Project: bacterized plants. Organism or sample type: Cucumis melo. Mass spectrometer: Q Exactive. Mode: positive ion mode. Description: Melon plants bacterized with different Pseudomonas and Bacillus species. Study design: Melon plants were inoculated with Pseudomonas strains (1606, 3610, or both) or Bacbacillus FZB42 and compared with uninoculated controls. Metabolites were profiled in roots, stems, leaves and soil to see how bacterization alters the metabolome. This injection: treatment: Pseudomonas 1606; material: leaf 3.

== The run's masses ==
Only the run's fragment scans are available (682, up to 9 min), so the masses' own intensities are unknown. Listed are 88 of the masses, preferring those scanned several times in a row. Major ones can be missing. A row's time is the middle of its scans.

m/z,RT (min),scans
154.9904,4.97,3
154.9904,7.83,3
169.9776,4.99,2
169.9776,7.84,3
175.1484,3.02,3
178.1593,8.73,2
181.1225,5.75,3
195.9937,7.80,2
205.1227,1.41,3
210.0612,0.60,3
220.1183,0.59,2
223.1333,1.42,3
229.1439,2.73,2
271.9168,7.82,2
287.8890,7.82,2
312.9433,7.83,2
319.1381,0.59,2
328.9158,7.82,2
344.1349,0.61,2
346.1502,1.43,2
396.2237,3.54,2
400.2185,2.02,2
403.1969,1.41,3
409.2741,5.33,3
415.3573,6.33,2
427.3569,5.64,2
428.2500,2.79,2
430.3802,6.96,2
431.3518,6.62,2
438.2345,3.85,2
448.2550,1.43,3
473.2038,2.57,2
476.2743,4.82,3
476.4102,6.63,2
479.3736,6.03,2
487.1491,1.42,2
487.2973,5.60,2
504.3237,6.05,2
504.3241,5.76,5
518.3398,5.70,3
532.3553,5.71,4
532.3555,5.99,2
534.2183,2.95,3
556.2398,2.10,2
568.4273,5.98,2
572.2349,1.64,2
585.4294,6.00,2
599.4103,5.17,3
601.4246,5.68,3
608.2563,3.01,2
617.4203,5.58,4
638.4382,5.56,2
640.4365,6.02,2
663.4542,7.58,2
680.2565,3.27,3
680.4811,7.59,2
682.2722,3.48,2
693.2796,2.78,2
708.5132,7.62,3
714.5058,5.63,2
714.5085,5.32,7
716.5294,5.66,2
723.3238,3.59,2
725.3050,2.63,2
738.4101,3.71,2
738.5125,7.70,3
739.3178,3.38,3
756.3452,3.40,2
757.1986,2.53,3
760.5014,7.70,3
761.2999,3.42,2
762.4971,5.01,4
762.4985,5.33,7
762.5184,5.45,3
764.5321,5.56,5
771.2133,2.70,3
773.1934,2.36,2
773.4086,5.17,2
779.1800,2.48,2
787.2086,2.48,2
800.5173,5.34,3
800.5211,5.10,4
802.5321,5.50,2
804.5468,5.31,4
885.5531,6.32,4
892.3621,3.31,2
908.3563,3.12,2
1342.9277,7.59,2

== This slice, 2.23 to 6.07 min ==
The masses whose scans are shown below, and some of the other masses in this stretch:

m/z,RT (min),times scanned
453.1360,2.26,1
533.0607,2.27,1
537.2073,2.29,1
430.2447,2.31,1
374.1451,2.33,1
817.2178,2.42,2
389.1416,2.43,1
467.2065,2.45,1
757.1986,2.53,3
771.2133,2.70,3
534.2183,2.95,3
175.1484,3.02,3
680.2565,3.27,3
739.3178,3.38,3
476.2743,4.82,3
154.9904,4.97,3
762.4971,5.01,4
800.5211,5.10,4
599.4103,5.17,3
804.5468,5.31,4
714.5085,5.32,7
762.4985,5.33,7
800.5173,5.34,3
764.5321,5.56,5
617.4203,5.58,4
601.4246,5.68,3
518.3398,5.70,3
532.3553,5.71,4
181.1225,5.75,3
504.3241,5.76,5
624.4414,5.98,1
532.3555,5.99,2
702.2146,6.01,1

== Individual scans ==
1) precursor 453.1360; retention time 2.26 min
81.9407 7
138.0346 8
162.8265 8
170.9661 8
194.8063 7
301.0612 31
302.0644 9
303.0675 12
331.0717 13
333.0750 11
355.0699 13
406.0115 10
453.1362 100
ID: Tentative composition C19H26NaO11+. Another ion of the same compound would help confirm this.

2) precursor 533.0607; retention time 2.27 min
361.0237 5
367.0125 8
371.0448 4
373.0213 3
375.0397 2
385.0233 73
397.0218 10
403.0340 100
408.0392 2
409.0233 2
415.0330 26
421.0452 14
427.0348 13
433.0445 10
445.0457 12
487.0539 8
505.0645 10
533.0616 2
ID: Formula candidates: C14H22NaO20+ 0.19; C20H21O15S+ 0.16.

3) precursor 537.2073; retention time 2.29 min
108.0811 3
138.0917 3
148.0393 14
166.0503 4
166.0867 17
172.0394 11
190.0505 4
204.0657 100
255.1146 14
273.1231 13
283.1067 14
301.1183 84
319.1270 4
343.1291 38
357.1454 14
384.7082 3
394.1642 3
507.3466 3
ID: C25H33N2O11+; most likely C25H32N2O11 as [M+H]+. No structure assigned. (p = 0.70).
Fragment ions: 357.1454: C19H21N2O5+ | 343.1291: C18H19N2O5+ | 301.1183: C16H17N2O4+ | 273.1231: C15H17N2O3+ | 204.0657: C11H10NO3+ | 172.0394: C10H6NO2+ | 166.0867: C9H12NO2+ | 166.0503: C8H8NO3+ | 148.0393: C8H6NO2+

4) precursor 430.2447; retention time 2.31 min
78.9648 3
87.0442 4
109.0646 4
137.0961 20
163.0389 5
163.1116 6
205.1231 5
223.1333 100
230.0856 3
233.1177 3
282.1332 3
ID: Tentative composition C21H36NO8+. (p = 0.66).
Fragment ions: 223.1333: C13H19O3+ | 205.1231: C13H17O2+ | 163.1116: C11H15O+ | 163.0389: C9H7O3+ | 137.0961: C9H13O+

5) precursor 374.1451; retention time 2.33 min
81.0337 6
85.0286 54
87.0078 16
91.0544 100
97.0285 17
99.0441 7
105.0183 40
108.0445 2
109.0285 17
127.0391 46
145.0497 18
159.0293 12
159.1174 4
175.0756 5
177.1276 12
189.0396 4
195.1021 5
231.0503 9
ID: [M+NH4]+ of C16H20O9; a weak lead is O=C(O)CC(=O)OCC1OC(OCc2ccccc2)C(O)C(O)C1O or something close to it. (p = 0.56). Class: Organooxygen compounds.
Fragment ions: 231.0503: C9H11O7+ | 195.1021: C11H15O3+ | 177.1276: C12H17O+ | 175.0756: C11H11O2+ | 159.1174: C12H15+ | 159.0293: C6H7O5+ | 145.0497: C6H9O4+ | 127.0391: C6H7O3+ | 109.0285: C6H5O2+ | 105.0183: C3H5O4+ | 99.0441: C5H7O2+ | 97.0285: C5H5O2+ | 91.0544: C7H7+ | 87.0078: C3H3O3+ | 85.0286: C4H5O2+ | 81.0337: C5H5O+

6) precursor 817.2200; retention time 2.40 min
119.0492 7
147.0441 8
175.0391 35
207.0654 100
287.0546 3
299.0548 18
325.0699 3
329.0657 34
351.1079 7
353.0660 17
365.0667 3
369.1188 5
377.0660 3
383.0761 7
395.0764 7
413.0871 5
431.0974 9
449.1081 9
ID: [M+H]+ of C38H40O20; a weak lead is 7-O-(6-sinapoylglucosyl)isoorientin, COc1cc(C=CC(=O)OCC2OC(Oc3cc4oc(-c5ccc(O)c(O)c5)cc(=O)c4c(O)c3C3OC(CO)C(O)C(O)C3O)C(O)C(O)C2O)cc(OC)c1O or something close to it. (p = 0.53). Class: Flavonoids.
Fragment ions: 449.1081: C21H21O11+ | 431.0974: C21H19O10+ | 413.0871: C21H17O9+ | 395.0764: C21H15O8+ | 383.0761: C20H15O8+ | 369.1188: C17H21O9+ | 353.0660: C19H13O7+ | 351.1079: C17H19O8+ | 329.0657: C17H13O7+ | 299.0548: C16H11O6+ | 207.0654: C11H11O4+ | 175.0391: C10H7O3+ | 147.0441: C9H7O2+ | 119.0492: C8H7O+
Candidates for C38H40O20 [M+H]+, with the chance of each: 7-O-(6-sinapoylglucosyl)isoorientin, COc1cc(C=CC(=O)OCC2OC(Oc3cc4oc(-c5ccc(O)c(O)c5)cc(=O)c4c(O)c3C3OC(CO)C(O)C(O)C3O)C(O)C(O)C2O)cc(OC)c1O 27% | other 73%

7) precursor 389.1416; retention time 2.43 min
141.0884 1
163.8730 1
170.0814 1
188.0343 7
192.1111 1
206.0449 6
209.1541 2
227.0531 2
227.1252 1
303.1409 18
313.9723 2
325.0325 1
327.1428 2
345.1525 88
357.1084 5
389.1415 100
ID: Tentative composition C15H26NaO10+. (p = 0.51).
Fragment ions: 389.1415: C15H26NaO10+ precursor | 345.1525: C14H26NaO8+ (CO2 lost) | 303.1409: C12H24NaO7+ (C3H2O3 lost)

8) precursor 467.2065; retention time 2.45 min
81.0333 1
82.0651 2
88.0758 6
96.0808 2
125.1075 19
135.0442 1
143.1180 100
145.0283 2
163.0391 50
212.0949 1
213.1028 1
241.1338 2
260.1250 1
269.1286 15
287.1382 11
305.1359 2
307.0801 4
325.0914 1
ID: Formula candidates: C19H35N2O9S+ 0.60. Assuming C19H35N2O9S+: peaks explained: 307.0801 C7H19N2O9S+, 287.1382 C16H19N2O3+, 269.1286 C16H17N2O2+, 163.0391 C9H7O3+, 143.1180 C7H15N2O+, 125.1075 C7H13N2+, 88.0758 C4H10NO+.

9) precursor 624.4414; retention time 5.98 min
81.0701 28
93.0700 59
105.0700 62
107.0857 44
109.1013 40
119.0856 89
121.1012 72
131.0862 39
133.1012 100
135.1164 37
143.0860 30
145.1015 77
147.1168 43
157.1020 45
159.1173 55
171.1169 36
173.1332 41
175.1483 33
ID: Tentative composition C42H58NO3+. (p = 0.53).
Fragment ions: 175.1483: C13H19+ | 173.1332: C13H17+ | 171.1169: C13H15+ | 159.1173: C12H15+ | 157.1020: C12H13+ | 147.1168: C11H15+ | 145.1015: C11H13+ | 143.0860: C11H11+ | 135.1164: C10H15+ | 133.1012: C10H13+ | 131.0862: C10H11+ | 121.1012: C9H13+ | 119.0856: C9H11+ | 109.1013: C8H13+ | 107.0857: C8H11+ | 105.0700: C8H9+ | 93.0700: C7H9+ | 81.0701: C6H9+

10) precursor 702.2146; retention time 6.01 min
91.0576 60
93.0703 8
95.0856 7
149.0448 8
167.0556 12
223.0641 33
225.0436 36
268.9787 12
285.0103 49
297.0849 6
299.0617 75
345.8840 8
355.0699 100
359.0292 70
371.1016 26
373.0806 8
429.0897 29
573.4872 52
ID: Reads as siloxane background ion. (p = 0.95)

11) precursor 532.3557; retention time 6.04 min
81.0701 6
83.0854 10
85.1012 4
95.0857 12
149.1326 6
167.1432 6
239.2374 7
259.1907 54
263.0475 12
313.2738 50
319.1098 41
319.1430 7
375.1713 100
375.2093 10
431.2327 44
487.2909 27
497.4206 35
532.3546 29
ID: Small ions: 167.1432 C11H19O+, 149.1326 C11H17+, 95.0857 C7H11+, 83.0854 C6H11+, 81.0701 C6H9+.

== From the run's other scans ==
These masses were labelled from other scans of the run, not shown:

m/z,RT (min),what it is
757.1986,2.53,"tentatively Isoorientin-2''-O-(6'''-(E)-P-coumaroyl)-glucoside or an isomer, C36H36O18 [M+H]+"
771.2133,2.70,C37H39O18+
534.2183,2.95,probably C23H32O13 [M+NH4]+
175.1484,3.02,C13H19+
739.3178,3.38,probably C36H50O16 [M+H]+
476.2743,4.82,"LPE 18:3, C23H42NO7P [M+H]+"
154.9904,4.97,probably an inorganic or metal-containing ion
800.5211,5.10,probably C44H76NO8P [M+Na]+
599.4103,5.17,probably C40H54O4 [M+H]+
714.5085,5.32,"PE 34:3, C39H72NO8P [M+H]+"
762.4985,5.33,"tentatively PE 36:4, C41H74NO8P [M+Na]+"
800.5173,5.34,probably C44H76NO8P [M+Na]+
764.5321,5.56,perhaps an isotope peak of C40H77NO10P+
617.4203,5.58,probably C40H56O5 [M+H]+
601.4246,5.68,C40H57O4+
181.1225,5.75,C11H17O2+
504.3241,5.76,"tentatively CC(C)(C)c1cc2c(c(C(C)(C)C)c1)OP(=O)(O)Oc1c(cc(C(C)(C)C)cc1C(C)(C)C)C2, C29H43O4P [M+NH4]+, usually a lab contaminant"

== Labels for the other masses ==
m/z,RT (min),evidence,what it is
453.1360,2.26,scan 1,tentatively C19H26NaO11+
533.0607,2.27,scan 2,unknown
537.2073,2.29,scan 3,probably C25H32N2O11 [M+H]+
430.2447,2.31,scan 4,tentatively C21H36NO8+
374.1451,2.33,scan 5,"tentatively O=C(O)CC(=O)OCC1OC(OCc2ccccc2)C(O)C(O)C1O or an isomer, C16H20O9 [M+NH4]+"
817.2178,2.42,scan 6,"tentatively 7-O-(6-sinapoylglucosyl)isoorientin or an isomer, C38H40O20 [M+H]+"
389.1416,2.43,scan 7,tentatively C15H26NaO10+
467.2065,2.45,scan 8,unknown
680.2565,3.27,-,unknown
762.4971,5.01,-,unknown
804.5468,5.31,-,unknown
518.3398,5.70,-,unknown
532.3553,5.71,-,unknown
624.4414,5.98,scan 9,tentatively C42H58NO3+
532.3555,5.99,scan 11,unknown
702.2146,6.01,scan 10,probably a siloxane background ion